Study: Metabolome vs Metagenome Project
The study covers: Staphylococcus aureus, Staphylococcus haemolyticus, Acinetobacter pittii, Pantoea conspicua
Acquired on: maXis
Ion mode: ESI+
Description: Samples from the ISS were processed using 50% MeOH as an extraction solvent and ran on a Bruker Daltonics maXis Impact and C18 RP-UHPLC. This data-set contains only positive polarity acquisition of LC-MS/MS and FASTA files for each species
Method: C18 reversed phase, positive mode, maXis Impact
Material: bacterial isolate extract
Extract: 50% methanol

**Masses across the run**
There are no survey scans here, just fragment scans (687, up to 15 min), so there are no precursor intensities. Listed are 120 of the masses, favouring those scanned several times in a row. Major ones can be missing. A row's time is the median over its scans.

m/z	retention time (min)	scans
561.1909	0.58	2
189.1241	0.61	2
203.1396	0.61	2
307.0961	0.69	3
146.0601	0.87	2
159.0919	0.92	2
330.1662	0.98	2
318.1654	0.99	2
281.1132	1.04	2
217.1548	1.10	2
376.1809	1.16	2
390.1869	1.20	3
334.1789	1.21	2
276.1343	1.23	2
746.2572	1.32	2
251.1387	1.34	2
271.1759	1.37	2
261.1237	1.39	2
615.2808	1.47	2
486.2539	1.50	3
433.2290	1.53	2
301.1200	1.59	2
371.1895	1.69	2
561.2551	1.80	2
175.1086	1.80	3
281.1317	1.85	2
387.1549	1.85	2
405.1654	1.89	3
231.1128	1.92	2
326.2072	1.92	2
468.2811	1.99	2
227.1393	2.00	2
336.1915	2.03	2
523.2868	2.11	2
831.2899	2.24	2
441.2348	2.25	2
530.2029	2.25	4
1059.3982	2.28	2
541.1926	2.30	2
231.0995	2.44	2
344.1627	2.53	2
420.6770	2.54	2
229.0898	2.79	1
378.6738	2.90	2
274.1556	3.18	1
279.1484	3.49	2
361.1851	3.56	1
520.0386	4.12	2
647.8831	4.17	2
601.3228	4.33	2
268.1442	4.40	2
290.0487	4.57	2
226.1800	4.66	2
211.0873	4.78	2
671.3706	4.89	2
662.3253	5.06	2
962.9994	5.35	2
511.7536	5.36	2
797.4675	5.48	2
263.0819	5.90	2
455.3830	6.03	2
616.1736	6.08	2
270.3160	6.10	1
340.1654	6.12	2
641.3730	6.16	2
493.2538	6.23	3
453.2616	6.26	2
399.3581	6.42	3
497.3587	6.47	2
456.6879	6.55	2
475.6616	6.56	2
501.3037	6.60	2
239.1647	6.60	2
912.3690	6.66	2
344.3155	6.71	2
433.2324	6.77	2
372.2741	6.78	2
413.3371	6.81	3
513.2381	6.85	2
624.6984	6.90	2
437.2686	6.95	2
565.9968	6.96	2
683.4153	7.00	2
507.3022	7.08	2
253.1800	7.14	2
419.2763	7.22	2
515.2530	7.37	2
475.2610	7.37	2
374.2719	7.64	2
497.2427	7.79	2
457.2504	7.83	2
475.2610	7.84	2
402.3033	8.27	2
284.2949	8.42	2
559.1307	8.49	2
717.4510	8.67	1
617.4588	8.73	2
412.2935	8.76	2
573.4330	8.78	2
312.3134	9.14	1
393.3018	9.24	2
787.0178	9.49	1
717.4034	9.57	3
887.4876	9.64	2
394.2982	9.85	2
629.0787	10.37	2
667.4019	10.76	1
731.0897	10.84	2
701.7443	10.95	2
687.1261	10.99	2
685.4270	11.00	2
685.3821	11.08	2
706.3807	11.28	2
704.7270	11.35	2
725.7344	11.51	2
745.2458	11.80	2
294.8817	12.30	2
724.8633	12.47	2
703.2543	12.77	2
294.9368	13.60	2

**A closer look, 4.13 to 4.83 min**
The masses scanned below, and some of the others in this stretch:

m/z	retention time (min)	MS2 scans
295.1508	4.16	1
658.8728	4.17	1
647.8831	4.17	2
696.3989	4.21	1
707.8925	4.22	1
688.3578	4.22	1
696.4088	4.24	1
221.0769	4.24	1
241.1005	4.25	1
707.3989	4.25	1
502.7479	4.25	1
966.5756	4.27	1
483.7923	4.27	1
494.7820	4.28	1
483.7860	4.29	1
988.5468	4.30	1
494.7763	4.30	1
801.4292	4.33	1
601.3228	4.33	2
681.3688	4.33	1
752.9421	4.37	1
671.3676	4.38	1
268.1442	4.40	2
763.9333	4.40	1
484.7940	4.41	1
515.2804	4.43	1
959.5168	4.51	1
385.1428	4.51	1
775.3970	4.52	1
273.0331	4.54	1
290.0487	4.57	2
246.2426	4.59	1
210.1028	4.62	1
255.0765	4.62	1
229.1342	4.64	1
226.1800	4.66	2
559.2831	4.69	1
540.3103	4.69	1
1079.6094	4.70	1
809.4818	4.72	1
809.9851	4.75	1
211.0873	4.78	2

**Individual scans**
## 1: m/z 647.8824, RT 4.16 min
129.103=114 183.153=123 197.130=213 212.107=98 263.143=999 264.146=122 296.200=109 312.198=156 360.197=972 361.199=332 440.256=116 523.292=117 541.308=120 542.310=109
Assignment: Unknown.

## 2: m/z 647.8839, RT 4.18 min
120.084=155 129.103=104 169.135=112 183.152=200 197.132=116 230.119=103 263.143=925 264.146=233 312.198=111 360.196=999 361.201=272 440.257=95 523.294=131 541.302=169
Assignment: Not annotated.

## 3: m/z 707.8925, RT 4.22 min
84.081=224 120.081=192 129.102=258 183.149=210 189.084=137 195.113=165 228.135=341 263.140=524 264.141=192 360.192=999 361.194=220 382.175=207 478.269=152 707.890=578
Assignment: By mass alone: 129.102 C6H13N2O+, 120.081 C8H10N+, 84.081 C5H10N+.

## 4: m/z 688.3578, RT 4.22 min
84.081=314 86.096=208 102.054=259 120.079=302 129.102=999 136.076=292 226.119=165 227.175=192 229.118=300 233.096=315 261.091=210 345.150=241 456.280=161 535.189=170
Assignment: By mass alone: 136.076 C8H10NO+, 102.054 C4H8NO2+, 86.096 C5H12N+, 84.081 C5H10N+.

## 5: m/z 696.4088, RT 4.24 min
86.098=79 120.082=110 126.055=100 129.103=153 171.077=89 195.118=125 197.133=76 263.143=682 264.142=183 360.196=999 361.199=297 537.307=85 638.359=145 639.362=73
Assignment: By mass alone: 129.103 C6H13N2O+, 126.055 C6H8NO2+.

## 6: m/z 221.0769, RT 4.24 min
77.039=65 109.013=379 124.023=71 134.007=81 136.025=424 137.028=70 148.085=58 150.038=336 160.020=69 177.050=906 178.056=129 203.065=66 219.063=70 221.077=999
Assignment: By mass alone: 77.039 C6H5+.

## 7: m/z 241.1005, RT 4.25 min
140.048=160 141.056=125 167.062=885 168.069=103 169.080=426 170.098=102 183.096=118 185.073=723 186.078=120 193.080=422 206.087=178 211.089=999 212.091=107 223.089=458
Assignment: Tentative composition C11H17N2O2S+. (p = 0.59).
Peaks: m/z 223.089 C11H15N2OS+ (loss of H2O) | m/z 211.089 C10H15N2OS+ (loss of CH2O) | m/z 206.087 C11H14N2S+• | m/z 193.080 C10H13N2S+ (loss of CH4O2) | m/z 185.073 C8H13N2OS+ (loss of C3H4O)

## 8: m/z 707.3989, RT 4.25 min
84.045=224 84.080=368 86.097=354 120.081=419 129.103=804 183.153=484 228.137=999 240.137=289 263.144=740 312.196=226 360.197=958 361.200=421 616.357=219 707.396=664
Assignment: By mass alone: 120.081 C8H10N+, 86.097 C5H12N+, 84.080 C5H10N+, 84.045 C4H6NO+.

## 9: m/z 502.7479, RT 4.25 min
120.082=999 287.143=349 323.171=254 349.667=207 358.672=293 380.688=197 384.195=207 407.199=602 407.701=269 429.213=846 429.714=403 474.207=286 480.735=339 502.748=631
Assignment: By mass alone: 120.082 C8H10N+.

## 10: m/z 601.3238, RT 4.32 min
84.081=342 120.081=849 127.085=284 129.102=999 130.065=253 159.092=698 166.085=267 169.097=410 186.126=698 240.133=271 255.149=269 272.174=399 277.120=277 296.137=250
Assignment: By mass alone: 130.065 C9H8N+, 120.081 C8H10N+, 84.081 C5H10N+.

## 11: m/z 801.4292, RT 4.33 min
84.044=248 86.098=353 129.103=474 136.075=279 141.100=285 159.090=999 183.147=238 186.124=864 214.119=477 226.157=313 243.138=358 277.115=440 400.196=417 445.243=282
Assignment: By mass alone: 84.044 C4H6NO+.

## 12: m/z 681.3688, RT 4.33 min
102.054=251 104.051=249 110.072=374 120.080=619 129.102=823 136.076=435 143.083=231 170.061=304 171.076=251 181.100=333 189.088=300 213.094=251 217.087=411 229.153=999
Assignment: By mass alone: 171.076 C7H11N2O3+, 136.076 C8H10NO+, 120.080 C8H10N+.

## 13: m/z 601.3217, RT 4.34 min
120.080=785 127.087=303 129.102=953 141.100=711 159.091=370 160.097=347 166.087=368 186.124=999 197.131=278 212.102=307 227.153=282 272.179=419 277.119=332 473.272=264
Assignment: By mass alone: 159.091 C10H11N2+, 127.087 C6H11N2O+, 120.080 C8H10N+.

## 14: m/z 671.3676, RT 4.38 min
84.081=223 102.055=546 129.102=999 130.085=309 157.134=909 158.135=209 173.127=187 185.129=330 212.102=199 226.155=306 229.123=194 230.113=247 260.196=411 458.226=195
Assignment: By mass alone: 157.134 C8H17N2O+, 102.055 C4H8NO2+, 84.081 C5H10N+.

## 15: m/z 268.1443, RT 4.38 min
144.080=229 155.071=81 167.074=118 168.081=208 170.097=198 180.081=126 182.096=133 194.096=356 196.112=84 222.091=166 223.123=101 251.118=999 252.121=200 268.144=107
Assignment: Ion C16H18N3O+, likely [M+H]+ of C16H17N3O; structure open. (p = 0.97).
Peaks: m/z 268.144 precursor | m/z 251.118 C16H15N2O+ (loss of NH3) | m/z 223.123 C15H15N2+ (loss of CH3NO) | m/z 222.091 C15H12NO+ (loss of CH6N2) | m/z 196.112 C14H14N+ (loss of C2H4N2O) | m/z 194.096 C14H12N+ (loss of C2H6N2O) | m/z 182.096 C13H12N+ (loss of C3H6N2O) | m/z 180.081 C13H10N+ (loss of C3H8N2O) | m/z 170.097 C12H12N+ (loss of C4H6N2O) | m/z 168.081 C12H10N+ | m/z 167.074 C12H9N+• | m/z 144.080 C10H10N+
Possible structures for C16H17N3O [M+H]+ (probability): NC(=O)C1=CN2CCc3c([nH]c4ccccc34)C2CC1 (in silico) 0.15 | something else 0.85

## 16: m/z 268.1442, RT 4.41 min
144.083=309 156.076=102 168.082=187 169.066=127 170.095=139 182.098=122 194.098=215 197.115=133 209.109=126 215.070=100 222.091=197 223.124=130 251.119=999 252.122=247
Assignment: Tentative composition C16H18N3O+.

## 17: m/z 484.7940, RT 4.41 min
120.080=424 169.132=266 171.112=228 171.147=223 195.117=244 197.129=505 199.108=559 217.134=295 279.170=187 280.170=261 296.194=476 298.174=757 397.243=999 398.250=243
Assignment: By mass alone: 120.080 C8H10N+.

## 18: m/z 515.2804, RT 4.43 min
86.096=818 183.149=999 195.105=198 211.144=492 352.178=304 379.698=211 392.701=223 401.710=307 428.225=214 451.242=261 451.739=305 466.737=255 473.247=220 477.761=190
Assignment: By mass alone: 86.096 C5H12N+.

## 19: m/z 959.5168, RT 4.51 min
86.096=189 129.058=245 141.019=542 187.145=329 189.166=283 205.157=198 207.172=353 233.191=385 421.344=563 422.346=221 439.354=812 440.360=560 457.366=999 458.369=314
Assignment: By mass alone: 86.096 C5H12N+.

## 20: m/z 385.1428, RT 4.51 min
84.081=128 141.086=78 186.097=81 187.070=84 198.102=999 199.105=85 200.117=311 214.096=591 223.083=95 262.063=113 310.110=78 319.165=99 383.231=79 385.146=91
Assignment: By mass alone: 84.081 C5H10N+.

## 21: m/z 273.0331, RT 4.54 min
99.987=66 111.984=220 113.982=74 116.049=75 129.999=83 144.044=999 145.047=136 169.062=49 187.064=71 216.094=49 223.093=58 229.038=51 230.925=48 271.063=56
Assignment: Ion C13H9N2O3S+, likely [M+H]+ of C13H8N2O3S; structure open. (p = 0.87). Class: Indoles and derivatives.
Peaks: m/z 144.044 C9H6NO+ | m/z 116.049 C8H6N+
Possible structures for C13H8N2O3S [M+H]+ (probability): Indolokine A5, O=C(O)c1csc(C(=O)c2c[nH]c3ccccc23)n1 0.38 | 1H-indole-3-carbonyl 1,3-thiazole-4-carboxylate, O=C(OC(=O)c1c[nH]c2ccccc12)c1cscn1 0.24 | something else 0.38

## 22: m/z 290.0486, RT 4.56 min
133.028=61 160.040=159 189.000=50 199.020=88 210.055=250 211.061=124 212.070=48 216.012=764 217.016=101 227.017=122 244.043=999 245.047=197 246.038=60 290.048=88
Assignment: Ion C14H12NO4S+, likely [M+H]+ of C14H11NO4S; structure open. (p = 0.98). Class: Naphthalenes.
Peaks: m/z 290.048 precursor | m/z 244.043 C13H10NO2S+ (loss of CH2O2) | m/z 227.017 C13H7O2S+ (loss of CH5NO2) | m/z 216.012 C11H6NO2S+ (loss of C3H6O2) | m/z 212.070 C13H10NO2+ (loss of CH2O2S) | m/z 210.055 C13H8NO2+ (loss of CH4O2S) | m/z 160.040 C9H6NO2+ | m/z 133.028 C8H5O2+
Possible structures for C14H11NO4S [M+H]+ (probability): O=C1C2=C(SCCC(C(=O)O)N2)C(=O)c2ccccc21 (in silico) 0.20 | something else 0.80

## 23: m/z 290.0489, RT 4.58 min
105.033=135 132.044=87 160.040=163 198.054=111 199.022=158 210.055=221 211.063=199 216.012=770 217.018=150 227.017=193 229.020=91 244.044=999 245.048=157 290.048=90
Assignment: Ion C14H12NO4S+, likely [M+H]+ of C14H11NO4S; structure open. (p = 0.98). Class: Naphthalenes.
Peaks: m/z 290.048 precursor | m/z 244.044 C13H10NO2S+ (loss of CH2O2) | m/z 227.017 C13H7O2S+ (loss of CH5NO2) | m/z 216.012 C11H6NO2S+ (loss of C3H6O2) | m/z 211.063 C13H9NO2+• | m/z 210.055 C13H8NO2+ (loss of CH4O2S) | m/z 198.054 C12H8NO2+ (loss of C2H4O2S) | m/z 160.040 C9H6NO2+ | m/z 132.044 C8H6NO+ | m/z 105.033 C7H5O+
Possible structures for C14H11NO4S [M+H]+ (probability): O=C1C2=C(SCCC(C(=O)O)N2)C(=O)c2ccccc21 (in silico) 0.20 | something else 0.80

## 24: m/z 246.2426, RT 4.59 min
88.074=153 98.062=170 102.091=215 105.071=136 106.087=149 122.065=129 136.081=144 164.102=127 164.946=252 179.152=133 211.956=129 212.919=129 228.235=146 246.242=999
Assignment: Tentative composition C14H32NO2+. Some main peaks are unassigned, so the spectrum may be mixed.

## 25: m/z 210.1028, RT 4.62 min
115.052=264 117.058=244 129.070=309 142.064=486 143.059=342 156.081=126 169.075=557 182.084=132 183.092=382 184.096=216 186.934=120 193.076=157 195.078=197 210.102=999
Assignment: Tentative composition C13H12N3+.

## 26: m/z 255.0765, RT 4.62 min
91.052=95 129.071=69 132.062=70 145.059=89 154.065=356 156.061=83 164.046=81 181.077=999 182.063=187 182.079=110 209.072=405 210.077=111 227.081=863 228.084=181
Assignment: Composition C14H11N2O3+; not identified further. This scan alone may not settle the call.

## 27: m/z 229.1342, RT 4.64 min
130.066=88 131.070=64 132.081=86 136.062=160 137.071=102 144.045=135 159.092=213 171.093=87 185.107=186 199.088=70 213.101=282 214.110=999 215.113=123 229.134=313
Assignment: Likely Aureusimine B, CC(C)c1ncc(Cc2ccccc2)[nH]c1=O (C14H16N2O, [M+H]+). (p = 0.70).
Peaks: m/z 229.134 precursor | m/z 214.110 C13H14N2O+• | m/z 213.101 C13H13N2O+ (loss of CH4) | m/z 199.088 C12H11N2O+ (loss of C2H6) | m/z 185.107 C12H13N2+ (loss of C2H4O) | m/z 171.093 C11H11N2+ (loss of C3H6O) | m/z 159.092 C10H11N2+ (loss of C4H6O) | m/z 144.045 C9H6NO+ (loss of C5H11N) | m/z 137.071 C7H9N2O+ from *c1cnc(C(C)C)c(=O)[nH]1 | m/z 136.062 C7H8N2O+• | m/z 132.081 C9H10N+ (loss of C5H7NO) | m/z 130.066 C9H8N+ (loss of C5H9NO)
Possible structures for C14H16N2O [M+H]+ (probability): Aureusimine B, CC(C)c1ncc(Cc2ccccc2)[nH]c1=O 0.70 | something else 0.30

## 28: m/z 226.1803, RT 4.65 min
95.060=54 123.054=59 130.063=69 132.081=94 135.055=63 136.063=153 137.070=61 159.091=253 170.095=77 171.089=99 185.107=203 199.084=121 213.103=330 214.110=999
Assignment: Tentative composition C13H24NO2+. Some main peaks are unassigned, so the spectrum may be mixed.

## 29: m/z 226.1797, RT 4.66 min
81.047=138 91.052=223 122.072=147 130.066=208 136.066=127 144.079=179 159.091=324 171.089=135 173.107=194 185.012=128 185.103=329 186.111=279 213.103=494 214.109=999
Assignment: Tentative composition C13H24NO2+. Some main peaks are unassigned, so the spectrum may be mixed.

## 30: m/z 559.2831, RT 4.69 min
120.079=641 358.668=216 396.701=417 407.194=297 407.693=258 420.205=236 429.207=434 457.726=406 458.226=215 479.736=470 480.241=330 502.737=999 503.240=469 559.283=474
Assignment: Unknown.

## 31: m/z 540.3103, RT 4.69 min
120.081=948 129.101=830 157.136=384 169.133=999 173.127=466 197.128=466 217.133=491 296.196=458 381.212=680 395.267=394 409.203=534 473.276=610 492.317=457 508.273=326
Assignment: By mass alone: 120.081 C8H10N+.

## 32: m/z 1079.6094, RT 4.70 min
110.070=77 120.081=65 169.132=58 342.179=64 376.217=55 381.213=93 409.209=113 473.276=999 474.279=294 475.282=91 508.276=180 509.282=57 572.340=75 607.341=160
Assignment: By mass alone: 120.081 C8H10N+, 110.070 C5H8N3+.

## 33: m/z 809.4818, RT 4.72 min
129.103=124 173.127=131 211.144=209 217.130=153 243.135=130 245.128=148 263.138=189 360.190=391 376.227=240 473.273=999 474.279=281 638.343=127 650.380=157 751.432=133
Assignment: By mass alone: 129.103 C6H13N2O+.

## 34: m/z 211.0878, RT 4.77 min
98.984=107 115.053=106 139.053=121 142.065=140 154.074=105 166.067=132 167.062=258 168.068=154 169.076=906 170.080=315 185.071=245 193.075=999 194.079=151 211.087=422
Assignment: Ion C13H11N2O+, likely [M+H]+ of C13H10N2O; structure open. (p = 0.82).
Peaks: m/z 211.087 precursor | m/z 193.075 C13H9N2+ (loss of H2O) | m/z 185.071 C11H9N2O+ (loss of C2H2) | m/z 169.076 C11H9N2+ (loss of C2H2O) | m/z 168.068 C11H8N2+• | m/z 142.065 C10H8N+ (loss of C3H3NO) | m/z 115.053 C9H7+ (loss of C4H4N2O)
Possible structures for C13H10N2O [M+H]+ (probability): 1-acetyl beta carboline, CC(=O)c1nccc2c1[nH]c1ccccc12 0.22 | something else 0.78

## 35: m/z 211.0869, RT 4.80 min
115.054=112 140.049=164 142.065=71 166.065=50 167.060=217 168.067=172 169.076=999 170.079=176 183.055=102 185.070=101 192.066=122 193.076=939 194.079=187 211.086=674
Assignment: [M+H]+ of C13H10N2O. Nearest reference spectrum 1-acetyl beta carboline, CC(=O)c1nccc2c1[nH]c1ccccc12; the fit is partial, so an isomer is as likely. Compound class: Alkaloids and derivatives / Harmala alkaloids.
Peaks: m/z 211.086 precursor | m/z 193.076 C13H9N2+ (loss of H2O) | m/z 185.070 C11H9N2O+ (loss of C2H2) | m/z 169.076 C11H9N2+ (loss of C2H2O) | m/z 167.060 C11H7N2+ (loss of C2H4O) | m/z 166.065 C12H8N+ (loss of CH3NO)

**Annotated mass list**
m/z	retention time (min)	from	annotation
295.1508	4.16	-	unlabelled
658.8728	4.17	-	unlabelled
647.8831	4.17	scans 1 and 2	unlabelled
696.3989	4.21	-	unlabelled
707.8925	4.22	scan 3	unlabelled
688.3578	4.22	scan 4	unlabelled
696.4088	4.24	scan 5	unlabelled
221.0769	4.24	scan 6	unlabelled
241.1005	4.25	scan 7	tentatively C11H17N2O2S+
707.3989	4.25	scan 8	unlabelled
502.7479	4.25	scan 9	unlabelled
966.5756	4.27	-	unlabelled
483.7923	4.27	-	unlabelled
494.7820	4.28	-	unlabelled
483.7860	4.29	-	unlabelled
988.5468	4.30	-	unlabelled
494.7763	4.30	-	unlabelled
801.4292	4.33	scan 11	unlabelled
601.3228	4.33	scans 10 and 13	unlabelled
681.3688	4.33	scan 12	unlabelled
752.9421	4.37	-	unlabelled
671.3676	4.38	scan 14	unlabelled
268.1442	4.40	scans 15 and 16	probably C16H17N3O [M+H]+
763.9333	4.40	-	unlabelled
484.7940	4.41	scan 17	unlabelled
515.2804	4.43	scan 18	unlabelled
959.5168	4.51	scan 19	unlabelled
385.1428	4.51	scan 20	unlabelled
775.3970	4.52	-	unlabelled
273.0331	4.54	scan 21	probably C13H8N2O3S [M+H]+
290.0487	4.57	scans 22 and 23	probably C14H11NO4S [M+H]+
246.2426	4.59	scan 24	tentatively C14H32NO2+ (the spectrum may be mixed)
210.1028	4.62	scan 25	tentatively C13H12N3+
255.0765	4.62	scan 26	probably C14H11N2O3+
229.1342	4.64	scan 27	likely Aureusimine B, C14H16N2O [M+H]+
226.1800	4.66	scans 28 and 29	tentatively C13H24NO2+ (the spectrum may be mixed)
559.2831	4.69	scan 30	unlabelled
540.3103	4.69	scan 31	unlabelled
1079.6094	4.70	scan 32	unlabelled
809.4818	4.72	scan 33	unlabelled
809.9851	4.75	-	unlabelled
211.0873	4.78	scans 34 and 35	tentatively 1-acetyl beta carboline or an isomer, C13H10N2O [M+H]+